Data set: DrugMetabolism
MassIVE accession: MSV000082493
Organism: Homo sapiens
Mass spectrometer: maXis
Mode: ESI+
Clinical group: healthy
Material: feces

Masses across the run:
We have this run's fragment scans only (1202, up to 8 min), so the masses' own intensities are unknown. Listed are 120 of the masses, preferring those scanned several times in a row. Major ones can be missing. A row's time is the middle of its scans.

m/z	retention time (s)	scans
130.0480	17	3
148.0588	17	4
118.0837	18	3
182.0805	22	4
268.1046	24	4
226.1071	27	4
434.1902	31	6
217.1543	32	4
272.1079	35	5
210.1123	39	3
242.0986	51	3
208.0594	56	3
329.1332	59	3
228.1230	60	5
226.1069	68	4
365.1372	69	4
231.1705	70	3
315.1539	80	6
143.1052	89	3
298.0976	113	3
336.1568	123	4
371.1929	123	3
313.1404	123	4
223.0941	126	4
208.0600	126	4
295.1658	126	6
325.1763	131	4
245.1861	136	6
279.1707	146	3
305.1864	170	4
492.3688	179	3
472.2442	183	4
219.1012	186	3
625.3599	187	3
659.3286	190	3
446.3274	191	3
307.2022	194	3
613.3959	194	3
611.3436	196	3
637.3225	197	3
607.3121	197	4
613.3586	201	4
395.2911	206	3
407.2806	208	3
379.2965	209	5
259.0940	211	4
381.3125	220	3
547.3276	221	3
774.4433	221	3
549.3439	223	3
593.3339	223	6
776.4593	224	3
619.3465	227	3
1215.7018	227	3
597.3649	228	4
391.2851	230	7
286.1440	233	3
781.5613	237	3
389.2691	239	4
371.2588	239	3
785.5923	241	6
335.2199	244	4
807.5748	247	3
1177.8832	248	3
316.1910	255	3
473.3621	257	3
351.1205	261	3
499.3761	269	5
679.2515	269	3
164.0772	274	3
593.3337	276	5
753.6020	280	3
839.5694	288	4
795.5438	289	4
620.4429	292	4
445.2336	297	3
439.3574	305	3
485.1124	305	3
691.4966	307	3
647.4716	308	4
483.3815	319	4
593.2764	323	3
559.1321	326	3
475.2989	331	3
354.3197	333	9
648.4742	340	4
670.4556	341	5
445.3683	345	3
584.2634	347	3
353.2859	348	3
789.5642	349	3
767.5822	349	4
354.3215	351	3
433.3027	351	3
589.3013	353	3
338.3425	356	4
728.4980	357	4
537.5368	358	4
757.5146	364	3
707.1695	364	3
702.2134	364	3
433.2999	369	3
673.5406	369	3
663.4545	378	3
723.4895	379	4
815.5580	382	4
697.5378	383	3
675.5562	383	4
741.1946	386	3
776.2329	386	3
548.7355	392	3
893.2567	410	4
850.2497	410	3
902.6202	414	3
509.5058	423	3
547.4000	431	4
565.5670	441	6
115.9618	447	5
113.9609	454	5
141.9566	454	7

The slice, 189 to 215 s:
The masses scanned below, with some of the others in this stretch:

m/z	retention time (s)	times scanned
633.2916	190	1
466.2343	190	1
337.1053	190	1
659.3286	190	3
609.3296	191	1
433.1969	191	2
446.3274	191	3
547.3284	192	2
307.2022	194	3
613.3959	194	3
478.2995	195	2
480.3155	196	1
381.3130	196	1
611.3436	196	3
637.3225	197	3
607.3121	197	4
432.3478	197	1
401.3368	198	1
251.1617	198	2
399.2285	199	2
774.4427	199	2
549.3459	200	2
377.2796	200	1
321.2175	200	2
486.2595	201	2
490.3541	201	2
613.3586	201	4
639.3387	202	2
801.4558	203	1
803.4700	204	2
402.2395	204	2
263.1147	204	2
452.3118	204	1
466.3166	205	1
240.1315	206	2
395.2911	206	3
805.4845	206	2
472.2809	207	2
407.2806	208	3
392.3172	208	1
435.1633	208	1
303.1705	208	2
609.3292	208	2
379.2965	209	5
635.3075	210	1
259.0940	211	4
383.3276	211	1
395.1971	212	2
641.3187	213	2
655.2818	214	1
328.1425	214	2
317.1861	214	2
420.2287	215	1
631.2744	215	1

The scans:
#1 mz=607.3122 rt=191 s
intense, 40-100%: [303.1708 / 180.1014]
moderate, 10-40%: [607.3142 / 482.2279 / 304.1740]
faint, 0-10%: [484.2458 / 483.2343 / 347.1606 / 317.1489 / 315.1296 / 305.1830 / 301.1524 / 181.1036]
Ion C33H43N4O7+, likely [M+H]+ of C33H42N4O7; structure open.
Assigned peaks:
- 607.3142: C33H43N4O7+ (precursor)
- 305.1830: C17H25N2O3+
- 301.1524: C17H21N2O3+
- 180.1014: C10H14NO2+

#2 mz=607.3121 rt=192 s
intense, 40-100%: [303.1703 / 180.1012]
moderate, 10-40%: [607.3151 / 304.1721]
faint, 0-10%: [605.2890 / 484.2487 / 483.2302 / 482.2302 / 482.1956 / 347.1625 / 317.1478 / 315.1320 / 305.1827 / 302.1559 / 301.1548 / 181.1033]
Ion C33H43N4O7+, likely [M+H]+ of C33H42N4O7; structure open. Class: Tetrapyrroles and derivatives.
Assigned peaks:
- 607.3151: C33H43N4O7+ (precursor)
- 484.2487: C31H34NO4+
- 482.2302: C31H32NO4+
- 347.1625: C23H23O3+
- 317.1478: C17H21N2O4+
- 303.1703: C17H23N2O3+
- 301.1548: C17H21N2O3+
- 180.1012: C10H14NO2+

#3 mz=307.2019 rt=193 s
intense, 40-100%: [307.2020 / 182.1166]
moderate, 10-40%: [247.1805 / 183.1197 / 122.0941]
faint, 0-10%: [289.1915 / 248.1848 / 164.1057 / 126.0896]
Ion C17H27N2O3+, likely [M+H]+ of C17H26N2O3; structure open.
Assigned peaks:
- 307.2020: C17H27N2O3+ (precursor)
- 289.1915: C17H25N2O2+
- 247.1805: C15H23N2O+
- 182.1166: C10H16NO2+
- 164.1057: C10H14NO+

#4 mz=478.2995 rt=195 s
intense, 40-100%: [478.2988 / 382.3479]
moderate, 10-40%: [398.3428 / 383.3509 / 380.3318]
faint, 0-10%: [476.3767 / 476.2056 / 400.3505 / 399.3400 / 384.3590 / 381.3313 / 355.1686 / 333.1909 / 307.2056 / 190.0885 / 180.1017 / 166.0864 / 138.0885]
Mass differences fit SO3 to 398.3428. Ranked ion formulas (unconfirmed): C27H44NO4S+, score 0.14. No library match.

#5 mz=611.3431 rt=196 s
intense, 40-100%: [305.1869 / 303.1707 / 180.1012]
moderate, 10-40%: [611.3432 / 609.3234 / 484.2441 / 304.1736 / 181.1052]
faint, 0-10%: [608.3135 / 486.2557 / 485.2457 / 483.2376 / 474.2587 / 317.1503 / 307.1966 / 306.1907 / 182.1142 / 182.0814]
Ion C33H47N4O7+, likely [M+H]+ of C33H46N4O7; structure open. Class: Tetrapyrroles and derivatives.
Assigned peaks:
- 611.3432: C33H47N4O7+ (precursor)
- 307.1966: C12H27N4O5+
- 303.1707: C17H23N2O3+
- 180.1012: C10H14NO2+

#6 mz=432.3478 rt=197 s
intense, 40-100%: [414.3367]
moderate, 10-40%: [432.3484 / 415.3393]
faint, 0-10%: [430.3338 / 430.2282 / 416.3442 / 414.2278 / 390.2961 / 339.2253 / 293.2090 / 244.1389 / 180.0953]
Composition C27H46NO3+; not identified further.
Assigned peaks:
- 432.3484: C27H46NO3+ (precursor)
- 414.3367: C27H44NO2+
- 293.2090: C18H29O3+

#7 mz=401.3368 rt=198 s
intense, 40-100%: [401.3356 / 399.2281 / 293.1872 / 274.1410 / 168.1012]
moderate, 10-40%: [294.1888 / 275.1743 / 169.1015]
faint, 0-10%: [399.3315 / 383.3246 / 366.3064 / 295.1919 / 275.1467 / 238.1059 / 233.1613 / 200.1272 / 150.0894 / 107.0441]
Tentative composition C22H45N2O4+. May be an in-source fragment. Some main peaks are unassigned, so the spectrum may be mixed.

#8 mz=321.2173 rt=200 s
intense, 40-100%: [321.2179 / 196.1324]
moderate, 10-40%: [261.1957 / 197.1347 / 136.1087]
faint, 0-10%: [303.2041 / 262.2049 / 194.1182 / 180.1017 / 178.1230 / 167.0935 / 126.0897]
Tentative composition C18H29N2O3+.
Assigned peaks:
- 321.2179: C18H29N2O3+ (precursor)
- 261.1957: C16H25N2O+
- 196.1324: C11H18NO2+
- 178.1230: C11H16NO+

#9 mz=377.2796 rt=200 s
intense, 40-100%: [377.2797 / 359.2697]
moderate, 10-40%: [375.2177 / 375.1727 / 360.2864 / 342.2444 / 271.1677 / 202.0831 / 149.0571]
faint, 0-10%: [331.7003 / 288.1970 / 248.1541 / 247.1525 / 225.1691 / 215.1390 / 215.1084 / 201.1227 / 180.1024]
Tentative composition C22H37N2O3+.

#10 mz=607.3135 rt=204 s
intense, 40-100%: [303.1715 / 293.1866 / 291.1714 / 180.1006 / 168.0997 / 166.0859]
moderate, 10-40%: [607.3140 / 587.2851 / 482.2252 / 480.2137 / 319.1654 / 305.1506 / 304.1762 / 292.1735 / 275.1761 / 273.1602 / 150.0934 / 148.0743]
Ion C33H43N4O7+, likely [M+H]+ of C33H42N4O7; structure open.
Assigned peaks:
- 607.3140: C33H43N4O7+ (precursor)
- 482.2252: C26H32N3O6+
- 319.1654: C17H23N2O4+
- 275.1761: C16H23N2O2+
- 273.1602: C16H21N2O2+
- 180.1006: C10H14NO2+
- 168.0997: C7H12N4O+•
- 166.0859: C9H12NO2+
- 148.0743: C9H10NO+

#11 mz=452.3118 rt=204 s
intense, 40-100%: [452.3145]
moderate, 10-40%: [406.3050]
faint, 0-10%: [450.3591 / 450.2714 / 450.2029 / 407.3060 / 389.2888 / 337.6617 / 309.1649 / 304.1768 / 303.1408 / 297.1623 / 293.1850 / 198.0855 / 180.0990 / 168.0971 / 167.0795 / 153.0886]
Mass differences fit CH2O2 to 406.3050. Ranked ion formulas (unconfirmed): C24H42N3O5+, score 0.52. If right, neutral C24H41N3O5, [M+H]+. If C24H42N3O5+: fragment formulas: 406.3050 C23H40N3O3+, 293.1850 C16H25N2O3+, 198.0855 C8H12N3O3+, 168.0971 C4H14N3O4+, 167.0795 C8H11N2O2+. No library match.

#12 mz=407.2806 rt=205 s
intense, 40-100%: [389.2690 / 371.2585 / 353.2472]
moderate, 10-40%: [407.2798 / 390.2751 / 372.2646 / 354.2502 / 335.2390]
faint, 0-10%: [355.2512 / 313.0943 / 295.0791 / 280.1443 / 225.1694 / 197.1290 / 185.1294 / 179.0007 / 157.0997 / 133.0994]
Tentatively 3-Dehydrocholic acid, CC(CCC(=O)O)C1CCC2C3C(O)CC4CC(=O)CCC4(C)C3CC(O)C12C or a related isomer (C24H38O5, [M+H]+).
Candidates for C24H38O5 [M+H]+, with the chance of each:
- 3-Dehydrocholic acid, CC(CCC(=O)O)C1CCC2C3C(O)CC4CC(=O)CCC4(C)C3CC(O)C12C: 0.24
- something else: 0.76
Assigned peaks:
- 407.2798: C24H39O5+ (precursor)
- 389.2690: C24H37O4+
- 371.2585: C24H35O3+
- 353.2472: C24H33O2+
- 157.0997: C12H13+
- 133.0994: C10H13+

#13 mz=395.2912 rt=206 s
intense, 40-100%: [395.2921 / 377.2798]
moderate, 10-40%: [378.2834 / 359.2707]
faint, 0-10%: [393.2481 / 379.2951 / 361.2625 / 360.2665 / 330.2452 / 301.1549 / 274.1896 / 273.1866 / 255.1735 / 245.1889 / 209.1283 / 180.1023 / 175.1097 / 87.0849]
Mass differences fit H2O to 377.2798, 2 H2O to 359.2707. Ranked ion formulas (unconfirmed): C22H39N2O4+, score 0.50. If right, neutral C22H38N2O4, [M+H]+. If C22H39N2O4+: assigned product ions: 377.2798 C22H37N2O3+, 245.1889 C17H25O+. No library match.

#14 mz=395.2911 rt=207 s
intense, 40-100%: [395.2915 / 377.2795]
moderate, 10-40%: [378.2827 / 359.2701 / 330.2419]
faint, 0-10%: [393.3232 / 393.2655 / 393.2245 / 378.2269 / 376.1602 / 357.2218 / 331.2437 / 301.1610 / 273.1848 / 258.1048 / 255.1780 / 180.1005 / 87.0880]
Tentative composition C22H39N2O4+. A better scan would help confirm this.
Assigned peaks:
- 395.2915: C22H39N2O4+ (precursor)
- 377.2795: C22H37N2O3+
- 359.2701: C22H35N2O2+
- 330.2419: C21H32NO2+
- 180.1005: C10H14NO2+

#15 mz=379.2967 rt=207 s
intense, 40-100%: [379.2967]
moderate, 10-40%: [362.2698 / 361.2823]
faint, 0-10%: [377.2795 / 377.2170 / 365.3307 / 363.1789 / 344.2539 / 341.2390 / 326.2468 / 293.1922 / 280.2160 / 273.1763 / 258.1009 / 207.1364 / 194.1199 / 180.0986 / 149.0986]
Tentative composition C22H39N2O3+.

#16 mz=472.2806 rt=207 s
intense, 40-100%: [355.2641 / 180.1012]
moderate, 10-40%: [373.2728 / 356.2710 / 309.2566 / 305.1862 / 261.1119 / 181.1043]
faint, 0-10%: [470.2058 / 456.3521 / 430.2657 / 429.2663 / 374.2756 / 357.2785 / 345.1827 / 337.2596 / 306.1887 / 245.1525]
Ranked ion formulas (unconfirmed): C26H38N3O5+, score 0.15. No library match.

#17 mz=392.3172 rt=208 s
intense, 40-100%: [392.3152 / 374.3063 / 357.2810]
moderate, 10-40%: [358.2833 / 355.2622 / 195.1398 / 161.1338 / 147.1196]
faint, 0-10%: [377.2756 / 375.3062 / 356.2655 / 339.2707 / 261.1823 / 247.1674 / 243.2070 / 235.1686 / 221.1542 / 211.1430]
Composition C24H42NO3+; not identified further. A better scan would help confirm this.

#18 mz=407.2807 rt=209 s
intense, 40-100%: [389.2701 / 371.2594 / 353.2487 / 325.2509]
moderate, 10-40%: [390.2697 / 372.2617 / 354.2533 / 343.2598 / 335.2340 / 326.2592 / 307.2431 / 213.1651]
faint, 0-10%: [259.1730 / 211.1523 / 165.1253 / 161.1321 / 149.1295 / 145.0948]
Tentative composition C24H39O5+. A better scan would help confirm this.

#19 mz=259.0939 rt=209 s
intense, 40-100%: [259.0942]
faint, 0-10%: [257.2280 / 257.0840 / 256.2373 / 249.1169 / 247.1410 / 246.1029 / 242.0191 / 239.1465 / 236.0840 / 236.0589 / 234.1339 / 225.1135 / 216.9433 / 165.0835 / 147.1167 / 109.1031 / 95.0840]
Tentative composition C13H16NaO4+. A better scan would help confirm this.

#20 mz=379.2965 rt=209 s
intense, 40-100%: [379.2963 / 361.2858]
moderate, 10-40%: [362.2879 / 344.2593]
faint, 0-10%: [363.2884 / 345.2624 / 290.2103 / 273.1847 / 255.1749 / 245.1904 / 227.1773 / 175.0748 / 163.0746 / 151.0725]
Ion C22H39N2O3+, likely [M+H]+ of C22H38N2O3; structure open.
Assigned peaks:
- 379.2963: C22H39N2O3+ (precursor)
- 361.2858: C22H37N2O2+
- 344.2593: C22H34NO2+
- 290.2103: C18H28NO2+
- 245.1904: C17H25O+

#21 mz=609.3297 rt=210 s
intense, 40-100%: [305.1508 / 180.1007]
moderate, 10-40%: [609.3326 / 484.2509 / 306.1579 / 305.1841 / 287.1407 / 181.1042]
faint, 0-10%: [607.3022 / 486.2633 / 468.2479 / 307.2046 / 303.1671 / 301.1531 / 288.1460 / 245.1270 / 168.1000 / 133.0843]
Tentative composition C33H45N4O7+. Class: Tetrapyrroles and derivatives.
Candidates for C33H44N4O7 [M+H]+, with the chance of each:
- CCC1=C(C)C(Cc2[nH]c(Cc3[nH]c(CC4NC(=O)C(C)=C4CCO)c(C)c3CCC(=O)O)c(CCC(=O)O)c2C)NC1=O: 0.13
- something else: 0.87
Assigned peaks:
- 609.3326: C33H45N4O7+ (precursor)
- 486.2633: C31H36NO4+
- 307.2046: C22H27O+
- 306.1579: C19H20N3O+
- 305.1841: C17H25N2O3+
- 287.1407: C21H19O+
- 245.1270: C14H17N2O2+
- 180.1007: C10H14NO2+

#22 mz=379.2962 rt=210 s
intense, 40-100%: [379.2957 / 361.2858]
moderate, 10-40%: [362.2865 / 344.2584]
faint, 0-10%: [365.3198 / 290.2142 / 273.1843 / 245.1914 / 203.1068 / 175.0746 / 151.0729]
Ion C22H39N2O3+, likely [M+H]+ of C22H38N2O3; structure open.
Assigned peaks:
- 379.2957: C22H39N2O3+ (precursor)
- 361.2858: C22H37N2O2+
- 344.2584: C22H34NO2+

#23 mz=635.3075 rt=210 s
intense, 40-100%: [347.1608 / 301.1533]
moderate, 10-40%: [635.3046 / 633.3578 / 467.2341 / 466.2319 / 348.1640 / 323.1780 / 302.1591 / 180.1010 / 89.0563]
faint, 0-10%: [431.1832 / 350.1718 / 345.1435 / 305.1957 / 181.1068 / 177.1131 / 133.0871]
Tentative composition C34H43N4O8+.
Assigned peaks:
- 635.3046: C34H43N4O8+ (precursor)
- 466.2319: C26H32N3O5+
- 431.1832: C27H27O5+
- 345.1435: C18H21N2O5+
- 301.1533: C17H21N2O3+
- 180.1010: C10H14NO2+

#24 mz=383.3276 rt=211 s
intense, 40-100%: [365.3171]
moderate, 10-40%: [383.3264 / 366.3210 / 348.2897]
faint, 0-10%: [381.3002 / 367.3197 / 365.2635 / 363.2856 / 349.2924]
Ion C22H43N2O3+, likely [M+H]+ of C22H42N2O3; structure open.
Assigned peaks:
- 383.3264: C22H43N2O3+ (precursor)
- 365.3171: C22H41N2O2+
- 348.2897: C22H38NO2+

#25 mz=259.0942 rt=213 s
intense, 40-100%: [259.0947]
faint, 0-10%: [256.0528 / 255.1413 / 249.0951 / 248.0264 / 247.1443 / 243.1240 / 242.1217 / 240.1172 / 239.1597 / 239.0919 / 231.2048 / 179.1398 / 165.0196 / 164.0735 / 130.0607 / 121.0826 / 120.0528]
Tentative composition C13H16NaO4+. A better scan would help confirm this.

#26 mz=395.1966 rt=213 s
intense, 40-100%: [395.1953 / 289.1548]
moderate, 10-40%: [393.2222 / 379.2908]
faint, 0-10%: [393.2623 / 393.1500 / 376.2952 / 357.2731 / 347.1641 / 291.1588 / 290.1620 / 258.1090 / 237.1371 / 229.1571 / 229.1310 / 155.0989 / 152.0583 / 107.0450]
Ion C23H27N2O4+, likely [M+H]+ of C23H26N2O4; structure open.
Assigned peaks:
- 395.1953: C23H27N2O4+ (precursor)
- 289.1548: C16H21N2O3+
- 237.1371: C16H17N2+
- 229.1571: C16H21O+
- 229.1310: C14H17N2O+
- 107.0450: C2H7N2O3+

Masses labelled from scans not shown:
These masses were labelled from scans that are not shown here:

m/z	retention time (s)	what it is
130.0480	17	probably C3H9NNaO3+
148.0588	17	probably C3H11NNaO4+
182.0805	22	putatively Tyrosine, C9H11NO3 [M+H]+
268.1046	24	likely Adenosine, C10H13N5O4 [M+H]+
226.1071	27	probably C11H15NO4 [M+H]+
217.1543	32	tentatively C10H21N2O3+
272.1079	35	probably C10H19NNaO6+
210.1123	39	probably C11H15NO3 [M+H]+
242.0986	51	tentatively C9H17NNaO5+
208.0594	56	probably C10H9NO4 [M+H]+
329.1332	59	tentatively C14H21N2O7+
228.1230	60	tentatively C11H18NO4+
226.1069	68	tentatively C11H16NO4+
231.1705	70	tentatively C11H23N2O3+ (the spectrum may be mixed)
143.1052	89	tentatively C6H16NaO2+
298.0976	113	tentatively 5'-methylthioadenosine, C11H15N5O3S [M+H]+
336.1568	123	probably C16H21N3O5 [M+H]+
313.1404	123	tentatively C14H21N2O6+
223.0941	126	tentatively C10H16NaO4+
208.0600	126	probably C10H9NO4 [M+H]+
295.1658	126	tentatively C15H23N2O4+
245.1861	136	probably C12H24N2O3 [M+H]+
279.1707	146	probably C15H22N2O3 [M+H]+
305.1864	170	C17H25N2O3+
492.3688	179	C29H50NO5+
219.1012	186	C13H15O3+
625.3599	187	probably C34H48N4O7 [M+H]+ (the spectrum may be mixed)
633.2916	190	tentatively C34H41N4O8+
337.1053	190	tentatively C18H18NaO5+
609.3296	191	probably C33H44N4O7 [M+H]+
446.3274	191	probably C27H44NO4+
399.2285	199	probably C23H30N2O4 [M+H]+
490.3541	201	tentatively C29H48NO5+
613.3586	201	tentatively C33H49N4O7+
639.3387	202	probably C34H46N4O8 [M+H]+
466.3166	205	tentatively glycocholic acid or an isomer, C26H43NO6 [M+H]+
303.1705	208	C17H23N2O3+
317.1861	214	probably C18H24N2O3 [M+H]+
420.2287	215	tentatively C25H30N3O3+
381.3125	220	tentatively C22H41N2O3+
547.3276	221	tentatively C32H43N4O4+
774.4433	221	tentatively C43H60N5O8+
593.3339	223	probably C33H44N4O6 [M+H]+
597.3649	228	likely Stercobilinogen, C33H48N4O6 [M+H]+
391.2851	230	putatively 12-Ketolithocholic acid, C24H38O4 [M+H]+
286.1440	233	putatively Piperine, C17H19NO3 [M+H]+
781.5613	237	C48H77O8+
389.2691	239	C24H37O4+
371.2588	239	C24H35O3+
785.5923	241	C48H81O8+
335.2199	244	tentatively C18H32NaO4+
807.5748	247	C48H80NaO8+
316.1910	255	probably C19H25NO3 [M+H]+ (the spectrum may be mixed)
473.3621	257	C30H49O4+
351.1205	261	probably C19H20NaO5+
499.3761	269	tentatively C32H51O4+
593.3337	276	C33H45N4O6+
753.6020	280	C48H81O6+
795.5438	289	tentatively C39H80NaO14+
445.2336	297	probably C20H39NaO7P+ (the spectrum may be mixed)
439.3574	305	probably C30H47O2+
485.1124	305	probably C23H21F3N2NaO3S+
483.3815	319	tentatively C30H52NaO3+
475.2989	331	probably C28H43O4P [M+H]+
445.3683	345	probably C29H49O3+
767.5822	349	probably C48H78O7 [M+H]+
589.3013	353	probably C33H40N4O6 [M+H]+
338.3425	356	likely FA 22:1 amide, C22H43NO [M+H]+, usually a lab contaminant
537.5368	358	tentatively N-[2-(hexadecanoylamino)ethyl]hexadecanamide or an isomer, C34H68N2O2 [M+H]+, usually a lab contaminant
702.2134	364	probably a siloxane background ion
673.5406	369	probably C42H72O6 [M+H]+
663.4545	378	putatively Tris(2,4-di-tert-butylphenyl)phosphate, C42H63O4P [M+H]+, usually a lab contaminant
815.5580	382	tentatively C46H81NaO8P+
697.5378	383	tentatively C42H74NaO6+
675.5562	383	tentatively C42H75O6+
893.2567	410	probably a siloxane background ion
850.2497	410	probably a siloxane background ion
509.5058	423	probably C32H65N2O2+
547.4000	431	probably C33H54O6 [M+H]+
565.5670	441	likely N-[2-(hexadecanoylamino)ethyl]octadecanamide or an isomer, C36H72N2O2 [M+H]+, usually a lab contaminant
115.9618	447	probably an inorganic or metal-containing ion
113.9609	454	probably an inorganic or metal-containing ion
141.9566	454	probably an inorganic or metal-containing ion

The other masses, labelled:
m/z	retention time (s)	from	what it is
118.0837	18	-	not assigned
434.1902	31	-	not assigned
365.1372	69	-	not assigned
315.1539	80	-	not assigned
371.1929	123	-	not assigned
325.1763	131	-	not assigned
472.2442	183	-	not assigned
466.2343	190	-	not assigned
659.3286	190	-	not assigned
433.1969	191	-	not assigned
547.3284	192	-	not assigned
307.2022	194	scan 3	probably C17H26N2O3 [M+H]+
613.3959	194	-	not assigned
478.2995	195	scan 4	not assigned
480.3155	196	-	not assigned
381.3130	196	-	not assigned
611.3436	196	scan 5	probably C33H46N4O7 [M+H]+
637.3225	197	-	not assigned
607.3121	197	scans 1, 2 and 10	probably C33H42N4O7 [M+H]+
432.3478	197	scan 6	C27H46NO3+
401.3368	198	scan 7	tentatively C22H45N2O4+ (the spectrum may be mixed)
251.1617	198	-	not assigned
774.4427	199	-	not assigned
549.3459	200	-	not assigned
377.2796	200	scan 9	tentatively C22H37N2O3+
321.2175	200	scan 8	tentatively C18H29N2O3+
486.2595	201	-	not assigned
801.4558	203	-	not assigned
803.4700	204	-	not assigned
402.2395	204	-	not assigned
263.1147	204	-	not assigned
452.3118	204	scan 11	not assigned
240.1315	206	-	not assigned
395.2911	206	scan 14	tentatively C22H39N2O4+
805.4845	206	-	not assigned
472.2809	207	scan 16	not assigned
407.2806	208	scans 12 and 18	tentatively 3-Dehydrocholic acid or an isomer, C24H38O5 [M+H]+
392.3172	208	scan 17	probably C24H42NO3+
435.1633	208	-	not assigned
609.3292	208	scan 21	tentatively C33H45N4O7+
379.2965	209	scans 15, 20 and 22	probably C22H38N2O3 [M+H]+
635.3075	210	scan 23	tentatively C34H43N4O8+
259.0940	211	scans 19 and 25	tentatively C13H16NaO4+
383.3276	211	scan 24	probably C22H42N2O3 [M+H]+
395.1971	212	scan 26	probably C23H26N2O4 [M+H]+
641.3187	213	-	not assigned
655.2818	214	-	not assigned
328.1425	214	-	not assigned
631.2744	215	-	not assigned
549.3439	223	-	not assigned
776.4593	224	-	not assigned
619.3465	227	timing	probably [M+Na]+ of the molecule that gives 597.3649 (likely Stercobilinogen)
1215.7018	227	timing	probably [2M+Na]+ of the molecule that gives 597.3649 (likely Stercobilinogen)
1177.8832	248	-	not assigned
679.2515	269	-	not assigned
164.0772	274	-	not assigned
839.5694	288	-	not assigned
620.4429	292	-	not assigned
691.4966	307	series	probably an ethoxylated polymer, one of a series with steps of C2H4O
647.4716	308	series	probably an ethoxylated polymer, one of a series with steps of C2H4O
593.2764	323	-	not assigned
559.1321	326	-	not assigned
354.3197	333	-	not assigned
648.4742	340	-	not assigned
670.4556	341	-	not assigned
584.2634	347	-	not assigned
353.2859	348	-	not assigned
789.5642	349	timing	probably [M+Na]+ of the molecule that gives 767.5822 (C48H78O7)
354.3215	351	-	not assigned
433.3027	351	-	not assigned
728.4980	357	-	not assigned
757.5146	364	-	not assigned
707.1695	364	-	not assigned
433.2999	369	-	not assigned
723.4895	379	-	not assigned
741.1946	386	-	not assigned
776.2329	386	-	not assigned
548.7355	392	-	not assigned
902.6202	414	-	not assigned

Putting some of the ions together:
- At 228 s, 3 masses probably come from one molecule, likely Stercobilinogen (C33H48N4O6): 597.3649 [M+H]+, 619.3465 [M+Na]+ and 1215.7018 [2M+Na]+.
- At 349 s, 2 masses probably come from one molecule, C48H78O7: 767.5822 [M+H]+ and 789.5642 [M+Na]+.